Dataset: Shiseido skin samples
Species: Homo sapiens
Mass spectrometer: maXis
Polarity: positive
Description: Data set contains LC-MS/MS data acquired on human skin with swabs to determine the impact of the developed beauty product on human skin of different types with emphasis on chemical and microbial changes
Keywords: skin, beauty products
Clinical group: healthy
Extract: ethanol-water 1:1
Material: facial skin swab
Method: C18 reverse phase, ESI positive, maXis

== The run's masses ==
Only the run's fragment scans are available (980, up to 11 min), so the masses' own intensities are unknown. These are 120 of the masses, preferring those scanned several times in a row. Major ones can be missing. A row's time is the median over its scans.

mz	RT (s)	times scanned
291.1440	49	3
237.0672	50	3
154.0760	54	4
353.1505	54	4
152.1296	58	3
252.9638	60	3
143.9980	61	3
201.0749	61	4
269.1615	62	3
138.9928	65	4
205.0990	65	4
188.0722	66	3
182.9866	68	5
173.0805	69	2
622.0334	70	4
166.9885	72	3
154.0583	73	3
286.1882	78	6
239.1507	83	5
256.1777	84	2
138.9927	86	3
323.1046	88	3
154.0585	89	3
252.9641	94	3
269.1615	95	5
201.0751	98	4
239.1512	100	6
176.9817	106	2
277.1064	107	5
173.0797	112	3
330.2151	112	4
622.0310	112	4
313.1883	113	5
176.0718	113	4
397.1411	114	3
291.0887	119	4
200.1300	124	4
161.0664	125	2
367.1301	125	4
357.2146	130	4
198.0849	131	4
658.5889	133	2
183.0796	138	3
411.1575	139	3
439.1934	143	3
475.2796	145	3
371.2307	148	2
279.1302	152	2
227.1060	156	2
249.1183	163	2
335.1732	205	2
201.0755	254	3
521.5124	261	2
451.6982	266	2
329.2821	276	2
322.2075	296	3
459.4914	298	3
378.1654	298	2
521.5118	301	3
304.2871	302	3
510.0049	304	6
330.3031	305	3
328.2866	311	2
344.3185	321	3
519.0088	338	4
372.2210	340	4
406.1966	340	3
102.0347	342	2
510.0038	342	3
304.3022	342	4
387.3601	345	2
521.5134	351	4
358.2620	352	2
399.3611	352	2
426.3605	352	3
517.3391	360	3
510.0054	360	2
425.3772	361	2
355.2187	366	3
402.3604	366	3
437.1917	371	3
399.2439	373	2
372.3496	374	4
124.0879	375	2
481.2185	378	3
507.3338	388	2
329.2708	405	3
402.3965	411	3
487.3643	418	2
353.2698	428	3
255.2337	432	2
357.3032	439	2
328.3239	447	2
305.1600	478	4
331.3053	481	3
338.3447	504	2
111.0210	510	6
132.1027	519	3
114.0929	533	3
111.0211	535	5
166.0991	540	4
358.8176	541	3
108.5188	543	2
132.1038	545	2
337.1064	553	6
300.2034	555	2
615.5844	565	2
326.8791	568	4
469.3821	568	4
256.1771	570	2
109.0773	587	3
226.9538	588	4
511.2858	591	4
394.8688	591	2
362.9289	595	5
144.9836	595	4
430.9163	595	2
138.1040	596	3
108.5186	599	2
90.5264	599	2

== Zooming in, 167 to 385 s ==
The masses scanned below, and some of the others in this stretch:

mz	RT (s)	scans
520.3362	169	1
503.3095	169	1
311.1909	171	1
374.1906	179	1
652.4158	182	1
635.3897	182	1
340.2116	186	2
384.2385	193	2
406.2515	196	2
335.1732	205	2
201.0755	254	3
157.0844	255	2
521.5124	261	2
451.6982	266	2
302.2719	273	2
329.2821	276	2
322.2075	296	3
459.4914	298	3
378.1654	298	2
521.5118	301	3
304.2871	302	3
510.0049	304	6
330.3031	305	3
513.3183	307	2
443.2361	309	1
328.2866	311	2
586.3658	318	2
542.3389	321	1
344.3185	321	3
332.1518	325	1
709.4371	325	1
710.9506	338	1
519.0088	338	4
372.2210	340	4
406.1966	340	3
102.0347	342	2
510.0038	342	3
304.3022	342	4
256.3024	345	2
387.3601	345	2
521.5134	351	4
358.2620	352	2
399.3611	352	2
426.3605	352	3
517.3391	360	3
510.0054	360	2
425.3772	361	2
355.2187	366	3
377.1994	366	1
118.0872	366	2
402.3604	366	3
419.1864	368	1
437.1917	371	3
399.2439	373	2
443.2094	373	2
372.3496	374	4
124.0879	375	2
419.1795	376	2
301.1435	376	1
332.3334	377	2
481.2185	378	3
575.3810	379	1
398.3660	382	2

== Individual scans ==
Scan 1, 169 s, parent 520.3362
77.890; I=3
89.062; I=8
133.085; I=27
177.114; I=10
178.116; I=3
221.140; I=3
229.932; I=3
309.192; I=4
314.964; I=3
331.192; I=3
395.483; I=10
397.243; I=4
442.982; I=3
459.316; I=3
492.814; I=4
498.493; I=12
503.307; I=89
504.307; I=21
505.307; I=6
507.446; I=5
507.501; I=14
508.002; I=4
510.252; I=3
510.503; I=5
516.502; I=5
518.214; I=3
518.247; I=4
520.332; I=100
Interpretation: Best ion formula, uncertain: C22H50NO12+. This scan alone may not settle the call.
Peak formulas, by exact mass: m/z 520.332 C22H50NO12+ precursor | m/z 504.307 C21H46NO12+ loss of CH4 | m/z 503.307 C22H47O12+ loss of NH3 | m/z 177.114 C8H17O4+ | m/z 133.085 C6H13O3+

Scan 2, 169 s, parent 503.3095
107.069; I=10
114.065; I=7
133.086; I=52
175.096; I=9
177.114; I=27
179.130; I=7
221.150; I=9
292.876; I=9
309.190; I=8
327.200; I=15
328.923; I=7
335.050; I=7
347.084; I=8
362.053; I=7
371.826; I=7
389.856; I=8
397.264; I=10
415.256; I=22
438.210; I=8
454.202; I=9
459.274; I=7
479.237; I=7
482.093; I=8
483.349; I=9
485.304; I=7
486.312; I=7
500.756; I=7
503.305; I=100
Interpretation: Likely undecaethylene glycol, OCCOCCOCCOCCOCCOCCOCCOCCOCCOCCOCCO (C22H46O12, [M+H]+).

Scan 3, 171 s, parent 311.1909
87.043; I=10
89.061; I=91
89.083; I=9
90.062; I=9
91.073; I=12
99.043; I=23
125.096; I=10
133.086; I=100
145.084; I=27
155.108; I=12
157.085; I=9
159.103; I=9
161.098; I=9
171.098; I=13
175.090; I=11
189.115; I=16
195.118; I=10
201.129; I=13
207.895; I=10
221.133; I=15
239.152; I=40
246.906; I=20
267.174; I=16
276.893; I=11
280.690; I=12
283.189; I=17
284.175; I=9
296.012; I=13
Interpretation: By mass alone: 89.061 C4H9O2+, 87.043 C4H7O2+. No confident formula. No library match.

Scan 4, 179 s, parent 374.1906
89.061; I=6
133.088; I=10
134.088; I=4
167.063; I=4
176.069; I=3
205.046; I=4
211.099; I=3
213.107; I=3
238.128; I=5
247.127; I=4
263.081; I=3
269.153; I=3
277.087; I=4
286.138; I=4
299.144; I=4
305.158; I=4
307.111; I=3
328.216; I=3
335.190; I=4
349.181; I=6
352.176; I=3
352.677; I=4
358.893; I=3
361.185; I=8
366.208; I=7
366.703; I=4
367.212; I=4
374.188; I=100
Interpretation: By mass alone: 89.061 C4H9O2+. No confident formula. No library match.

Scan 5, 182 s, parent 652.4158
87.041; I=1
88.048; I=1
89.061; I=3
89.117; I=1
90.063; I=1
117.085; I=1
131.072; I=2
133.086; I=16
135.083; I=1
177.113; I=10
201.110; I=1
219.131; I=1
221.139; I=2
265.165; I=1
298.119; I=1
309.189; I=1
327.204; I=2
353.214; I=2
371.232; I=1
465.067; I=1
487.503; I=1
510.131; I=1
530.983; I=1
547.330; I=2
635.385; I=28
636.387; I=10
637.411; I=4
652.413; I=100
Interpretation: Ion formula C28H62NO15+; adduct and structure open. Likely class: Organooxygen compounds.
Peak formulas, by exact mass: m/z 652.413 C28H62NO15+ precursor | m/z 635.385 C28H59O15+ loss of NH3 | m/z 547.330 C24H51O13+ loss of C4H11NO2 | m/z 221.139 C10H21O5+ | m/z 177.113 C8H17O4+ | m/z 133.086 C6H13O3+ | m/z 131.072 C6H11O3+ | m/z 89.061 C4H9O2+

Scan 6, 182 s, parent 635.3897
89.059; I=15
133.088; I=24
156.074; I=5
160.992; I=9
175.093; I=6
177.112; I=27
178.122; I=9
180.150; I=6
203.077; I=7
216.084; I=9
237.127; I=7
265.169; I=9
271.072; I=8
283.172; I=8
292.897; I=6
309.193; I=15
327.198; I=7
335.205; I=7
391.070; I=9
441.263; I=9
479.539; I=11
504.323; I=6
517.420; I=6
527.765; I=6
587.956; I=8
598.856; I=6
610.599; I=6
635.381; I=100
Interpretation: Likely HO-PEG14-OH, OCCOCCOCCOCCOCCOCCOCCOCCOCCOCCOCCOCCOCCOCCO (C28H58O15, [M+H]+).

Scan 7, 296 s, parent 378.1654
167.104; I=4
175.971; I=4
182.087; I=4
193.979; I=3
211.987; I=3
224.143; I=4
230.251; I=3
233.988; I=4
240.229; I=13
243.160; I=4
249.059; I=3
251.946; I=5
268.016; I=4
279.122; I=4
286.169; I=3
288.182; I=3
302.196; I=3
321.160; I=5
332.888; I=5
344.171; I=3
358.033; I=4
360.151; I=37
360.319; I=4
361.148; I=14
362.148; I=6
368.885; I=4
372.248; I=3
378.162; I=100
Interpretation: C21H25ClFNO2, seen as [M+H]+; assigned to Reduced haloperidol, OC(CCCN1CCC(O)(c2ccc(Cl)cc2)CC1)c1ccc(F)cc1.
Possible structures for C21H25ClFNO2 [M+H]+ (probability): Reduced haloperidol, OC(CCCN1CCC(O)(c2ccc(Cl)cc2)CC1)c1ccc(F)cc1 100% | not listed 0%
Peak formulas, by exact mass: m/z 378.162 C21H26ClFNO2+ precursor | m/z 360.151 C21H24ClFNO+ loss of H2O | m/z 321.160 C19H26ClO2+ loss of C2FN

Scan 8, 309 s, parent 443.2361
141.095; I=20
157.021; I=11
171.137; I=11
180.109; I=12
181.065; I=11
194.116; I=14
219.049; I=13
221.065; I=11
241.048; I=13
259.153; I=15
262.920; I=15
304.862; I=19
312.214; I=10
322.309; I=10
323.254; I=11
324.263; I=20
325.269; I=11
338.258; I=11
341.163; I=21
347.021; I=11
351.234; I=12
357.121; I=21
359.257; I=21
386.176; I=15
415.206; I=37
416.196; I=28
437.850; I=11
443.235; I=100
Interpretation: Losses from the precursor: C2H4 to 415.206. No confident formula. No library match.

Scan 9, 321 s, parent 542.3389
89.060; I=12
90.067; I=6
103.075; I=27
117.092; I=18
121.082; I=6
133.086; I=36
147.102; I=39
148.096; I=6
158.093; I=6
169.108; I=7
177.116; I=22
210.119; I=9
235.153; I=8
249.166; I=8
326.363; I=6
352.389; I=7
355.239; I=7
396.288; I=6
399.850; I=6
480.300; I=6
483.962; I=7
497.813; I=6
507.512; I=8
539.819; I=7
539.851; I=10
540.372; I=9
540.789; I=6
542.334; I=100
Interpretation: By mass alone: 148.096 C6H14NO3+, 89.060 C4H9O2+. No confident formula. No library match.

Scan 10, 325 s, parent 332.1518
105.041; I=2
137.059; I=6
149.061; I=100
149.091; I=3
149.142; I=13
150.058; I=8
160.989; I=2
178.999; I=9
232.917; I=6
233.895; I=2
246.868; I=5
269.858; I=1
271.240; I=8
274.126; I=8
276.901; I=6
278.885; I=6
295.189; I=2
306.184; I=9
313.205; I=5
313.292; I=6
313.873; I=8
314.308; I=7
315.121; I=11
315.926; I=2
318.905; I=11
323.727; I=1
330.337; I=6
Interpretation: Best ion formula, uncertain: C18H22NO5+. This scan alone may not settle the call.
Possible structures for C18H18O5 [M+NH4]+ (probability): Diethylene glycol dibenzoate, O=C(OCCOCCOC(=O)c1ccccc1)c1ccccc1 27% | not listed 73%
Peak formulas, by exact mass: m/z 315.121 C18H19O5+ loss of NH3 | m/z 149.061 C9H9O2+ loss of C9H13NO3 | m/z 137.059 C8H9O2+ loss of C10H13NO3

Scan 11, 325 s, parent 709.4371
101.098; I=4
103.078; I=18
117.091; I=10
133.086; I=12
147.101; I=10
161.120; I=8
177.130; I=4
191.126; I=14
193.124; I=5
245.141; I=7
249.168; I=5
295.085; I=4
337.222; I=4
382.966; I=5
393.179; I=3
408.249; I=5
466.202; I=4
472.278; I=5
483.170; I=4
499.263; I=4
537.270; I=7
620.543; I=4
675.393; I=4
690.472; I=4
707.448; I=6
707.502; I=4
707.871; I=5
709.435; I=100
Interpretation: By mass alone: 101.098 C6H13O+. No confident formula. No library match.

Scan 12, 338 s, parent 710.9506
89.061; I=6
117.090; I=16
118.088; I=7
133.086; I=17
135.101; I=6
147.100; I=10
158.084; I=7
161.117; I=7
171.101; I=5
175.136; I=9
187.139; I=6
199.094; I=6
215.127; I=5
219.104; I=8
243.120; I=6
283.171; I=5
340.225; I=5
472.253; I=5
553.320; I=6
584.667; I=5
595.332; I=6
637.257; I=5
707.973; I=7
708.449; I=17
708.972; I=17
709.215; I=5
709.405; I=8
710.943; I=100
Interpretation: By mass alone: 135.101 C6H15O3+, 89.061 C4H9O2+. No confident formula. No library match.

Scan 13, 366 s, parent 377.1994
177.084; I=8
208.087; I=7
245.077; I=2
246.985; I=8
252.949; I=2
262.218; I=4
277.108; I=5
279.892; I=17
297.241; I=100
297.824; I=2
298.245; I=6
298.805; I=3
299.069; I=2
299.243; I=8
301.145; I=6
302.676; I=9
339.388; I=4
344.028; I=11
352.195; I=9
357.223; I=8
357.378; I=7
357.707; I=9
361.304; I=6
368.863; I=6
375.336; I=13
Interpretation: Best ion formula, uncertain: C16H34NaO6S+. This scan alone may not settle the call.
Possible structures for C16H34O6S [M+Na]+ (probability): 2-(2-dodecoxyethoxy)ethyl hydrogen sulfate, CCCCCCCCCCCCOCCOCCOS(=O)(=O)O 26% | not listed 74%
Peak formulas, by exact mass: m/z 297.241 C16H34NaO3+ loss of SO3 | m/z 277.108 C10H22NaO5S+ loss of C6H12O

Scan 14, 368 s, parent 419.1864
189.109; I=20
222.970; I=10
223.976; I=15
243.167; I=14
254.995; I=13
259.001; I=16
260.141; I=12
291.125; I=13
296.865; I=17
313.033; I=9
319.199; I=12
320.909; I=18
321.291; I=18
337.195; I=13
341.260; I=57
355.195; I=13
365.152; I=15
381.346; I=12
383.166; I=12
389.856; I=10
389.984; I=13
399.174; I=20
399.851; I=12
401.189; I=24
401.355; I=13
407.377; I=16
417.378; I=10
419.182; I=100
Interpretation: Losses from the precursor: 2 H2O to 383.166, 3 H2O to 365.152. No confident formula. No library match.

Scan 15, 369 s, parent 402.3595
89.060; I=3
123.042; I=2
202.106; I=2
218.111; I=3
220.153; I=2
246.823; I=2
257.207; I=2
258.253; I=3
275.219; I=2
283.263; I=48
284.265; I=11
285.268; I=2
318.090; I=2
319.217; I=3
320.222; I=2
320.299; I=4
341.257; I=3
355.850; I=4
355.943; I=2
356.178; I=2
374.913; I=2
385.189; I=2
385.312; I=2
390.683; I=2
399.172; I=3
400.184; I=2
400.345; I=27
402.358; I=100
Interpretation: [M]+ of C23H48NO4; a weak lead is 2-hexadecanoyloxyethyl-bis(2-hydroxyethyl)-methylazanium, CCCCCCCCCCCCCCCC(=O)OCC[N+](C)(CCO)CCO or something close to it. This scan alone may not settle the call.
Peak formulas, by exact mass: m/z 402.358 C23H48NO4+ precursor | m/z 320.299 C21H38NO+ | m/z 283.263 C18H35O2+ loss of C5H13NO2 | m/z 275.219 C15H31O4+ loss of C8H17N | m/z 220.153 C10H22NO4+ loss of C13H26 | m/z 123.042 C7H7O2+

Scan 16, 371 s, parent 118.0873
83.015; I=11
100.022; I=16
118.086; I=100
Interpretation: Best ion formula, uncertain: C5H12NO2+. This scan alone may not settle the call.

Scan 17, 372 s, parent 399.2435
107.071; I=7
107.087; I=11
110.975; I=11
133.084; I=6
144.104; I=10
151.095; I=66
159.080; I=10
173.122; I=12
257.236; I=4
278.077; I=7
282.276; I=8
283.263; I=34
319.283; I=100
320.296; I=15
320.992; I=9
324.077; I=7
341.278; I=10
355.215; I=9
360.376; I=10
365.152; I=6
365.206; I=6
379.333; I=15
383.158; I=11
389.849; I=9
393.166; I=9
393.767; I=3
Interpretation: Likely formula C18H38O7S ([M+H]+, ion C18H39O7S+). This scan alone may not settle the call.
Possible structures for C18H38O7S [M+H]+ (probability): 2-[2-(2-dodecoxyethoxy)ethoxy]ethyl hydrogen sulfate, CCCCCCCCCCCCOCCOCCOCCOS(=O)(=O)O 50% | not listed 50%
Peak formulas, by exact mass: m/z 355.215 C16H35O6S+ loss of C2H4O | m/z 319.283 C18H39O4+ loss of SO3 | m/z 159.080 C11H11O+ | m/z 151.095 C6H15O4+ | m/z 133.084 C6H13O3+ | m/z 110.975 CH3O4S+ | m/z 107.087 C8H11+ | m/z 107.071 C4H11O3+

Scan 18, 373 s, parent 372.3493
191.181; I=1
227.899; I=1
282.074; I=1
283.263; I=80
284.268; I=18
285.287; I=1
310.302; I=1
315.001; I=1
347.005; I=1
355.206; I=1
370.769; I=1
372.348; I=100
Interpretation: Best ion formula, uncertain: C22H46NO3+.
Peak formulas, by exact mass: m/z 372.348 C22H46NO3+ precursor | m/z 283.263 C18H35O2+ loss of C4H11NO

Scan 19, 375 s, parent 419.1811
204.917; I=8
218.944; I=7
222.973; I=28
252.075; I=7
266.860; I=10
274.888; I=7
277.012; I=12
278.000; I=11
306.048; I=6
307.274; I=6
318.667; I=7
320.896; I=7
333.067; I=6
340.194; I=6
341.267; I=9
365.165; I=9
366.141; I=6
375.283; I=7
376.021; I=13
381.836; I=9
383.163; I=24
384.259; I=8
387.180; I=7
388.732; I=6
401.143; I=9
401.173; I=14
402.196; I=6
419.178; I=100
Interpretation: Losses from the precursor: H2O to 401.173, 2 H2O to 383.163. No confident formula. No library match.

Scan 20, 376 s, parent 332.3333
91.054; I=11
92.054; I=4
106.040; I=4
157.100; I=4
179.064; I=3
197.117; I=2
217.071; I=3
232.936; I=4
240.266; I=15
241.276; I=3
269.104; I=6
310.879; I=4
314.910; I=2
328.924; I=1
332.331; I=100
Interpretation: [M]+ of C23H42N; probably Benzyl-dimethyl-tetradecylammonium, CCCCCCCCCCCCCC[N+](C)(C)Cc1ccccc1 or a near isomer.

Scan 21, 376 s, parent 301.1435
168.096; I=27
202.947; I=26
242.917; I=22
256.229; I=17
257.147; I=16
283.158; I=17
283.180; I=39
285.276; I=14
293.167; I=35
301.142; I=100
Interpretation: Ion formula C16H22NaO4+; adduct and structure open. This ion alone may not settle the call. Some main peaks are unassigned, so the spectrum may be mixed.

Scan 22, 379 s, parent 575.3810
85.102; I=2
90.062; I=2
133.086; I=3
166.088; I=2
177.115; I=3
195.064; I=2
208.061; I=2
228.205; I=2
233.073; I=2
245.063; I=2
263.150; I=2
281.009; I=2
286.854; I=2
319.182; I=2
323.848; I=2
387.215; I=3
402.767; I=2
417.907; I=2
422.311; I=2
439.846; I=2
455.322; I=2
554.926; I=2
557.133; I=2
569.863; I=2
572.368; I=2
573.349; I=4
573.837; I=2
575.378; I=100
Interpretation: Best ion formula, uncertain: C28H56NaO10+. This ion alone may not settle the call.

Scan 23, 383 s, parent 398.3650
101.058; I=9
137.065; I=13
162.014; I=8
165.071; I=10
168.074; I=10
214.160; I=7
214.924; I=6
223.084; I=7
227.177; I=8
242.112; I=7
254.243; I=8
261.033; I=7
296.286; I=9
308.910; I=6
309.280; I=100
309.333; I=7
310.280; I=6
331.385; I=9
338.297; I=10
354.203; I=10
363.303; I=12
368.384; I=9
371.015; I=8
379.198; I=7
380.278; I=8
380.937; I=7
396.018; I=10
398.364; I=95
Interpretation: Best ion formula, uncertain: C24H48NO3+. This scan alone may not settle the call.
Peak formulas, by exact mass: m/z 398.364 C24H48NO3+ precursor | m/z 309.280 C20H37O2+ loss of C4H11NO | m/z 101.058 C5H9O2+

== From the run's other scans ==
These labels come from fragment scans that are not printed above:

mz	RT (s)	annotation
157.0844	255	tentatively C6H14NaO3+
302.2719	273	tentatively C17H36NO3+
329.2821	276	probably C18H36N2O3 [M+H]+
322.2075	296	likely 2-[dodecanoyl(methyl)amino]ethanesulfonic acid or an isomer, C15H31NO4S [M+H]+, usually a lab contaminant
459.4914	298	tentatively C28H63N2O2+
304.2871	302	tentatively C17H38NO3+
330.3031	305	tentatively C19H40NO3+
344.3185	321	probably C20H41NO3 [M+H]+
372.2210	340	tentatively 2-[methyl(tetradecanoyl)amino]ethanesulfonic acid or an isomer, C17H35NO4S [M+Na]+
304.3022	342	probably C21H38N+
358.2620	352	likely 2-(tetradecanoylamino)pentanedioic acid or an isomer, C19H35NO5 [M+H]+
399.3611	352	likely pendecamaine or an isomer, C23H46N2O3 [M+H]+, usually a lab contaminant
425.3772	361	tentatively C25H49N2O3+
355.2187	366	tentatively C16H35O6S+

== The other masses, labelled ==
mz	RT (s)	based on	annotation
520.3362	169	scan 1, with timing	probably [M+NH4]+ of the molecule that gives 503.3095 (likely undecaethylene glycol), usually a lab contaminant
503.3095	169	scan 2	likely undecaethylene glycol, C22H46O12 [M+H]+, usually a lab contaminant
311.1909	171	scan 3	unknown
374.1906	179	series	likely an ethoxylated polymer, in a series with steps of C2H4O
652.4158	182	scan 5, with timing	probably [M+NH4]+ of the molecule that gives 635.3897 (likely HO-PEG14-OH), usually a lab contaminant
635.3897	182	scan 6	likely HO-PEG14-OH, C28H58O15 [M+H]+, usually a lab contaminant
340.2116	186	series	likely an ethoxylated polymer, in a series with steps of C2H4O
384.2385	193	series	likely an ethoxylated polymer, in a series with steps of C2H4O
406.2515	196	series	likely an ethoxylated polymer, in a series with steps of C2H4O
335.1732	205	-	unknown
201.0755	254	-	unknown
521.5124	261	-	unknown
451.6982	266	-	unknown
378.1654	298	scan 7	Reduced haloperidol, C21H25ClFNO2 [M+H]+
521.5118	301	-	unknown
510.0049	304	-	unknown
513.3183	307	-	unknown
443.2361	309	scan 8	unknown
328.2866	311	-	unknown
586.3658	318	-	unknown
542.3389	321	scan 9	unknown
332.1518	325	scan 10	tentatively C18H22NO5+
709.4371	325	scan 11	unknown
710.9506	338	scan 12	unknown
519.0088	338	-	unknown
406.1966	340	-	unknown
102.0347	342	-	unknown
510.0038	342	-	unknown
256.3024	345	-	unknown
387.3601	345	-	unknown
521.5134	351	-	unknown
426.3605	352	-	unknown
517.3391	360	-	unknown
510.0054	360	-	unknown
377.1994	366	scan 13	tentatively C16H34NaO6S+
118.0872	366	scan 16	tentatively C5H12NO2+
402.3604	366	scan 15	tentatively 2-hexadecanoyloxyethyl-bis(2-hydroxyethyl)-methylazanium or an isomer, C23H48NO4 [M]+, usually a lab contaminant
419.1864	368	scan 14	unknown
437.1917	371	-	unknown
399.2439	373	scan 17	probably C18H38O7S [M+H]+
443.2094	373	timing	probably [M+2Na-H]+ of the molecule that gives 399.2439 (C18H38O7S)
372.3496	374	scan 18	tentatively C22H46NO3+
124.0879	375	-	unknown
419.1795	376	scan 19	unknown
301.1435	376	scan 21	probably C16H22NaO4+ (the spectrum may be mixed)
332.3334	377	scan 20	likely Benzyl-dimethyl-tetradecylammonium or an isomer, C23H42N [M]+, usually a lab contaminant
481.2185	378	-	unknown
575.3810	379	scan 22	tentatively C28H56NaO10+
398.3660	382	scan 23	tentatively C24H48NO3+

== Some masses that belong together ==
- At 169 s, 2 masses probably come from one molecule, likely undecaethylene glycol (C22H46O12), usually a lab contaminant: 503.3095 [M+H]+ and 520.3362 [M+NH4]+.
- At 182 s, 2 masses probably come from one molecule, likely HO-PEG14-OH (C28H58O15), usually a lab contaminant: 635.3897 [M+H]+ and 652.4158 [M+NH4]+.
- At 373 s, 2 masses probably come from one molecule, C18H38O7S: 399.2439 [M+H]+ and 443.2094 [M+2Na-H]+.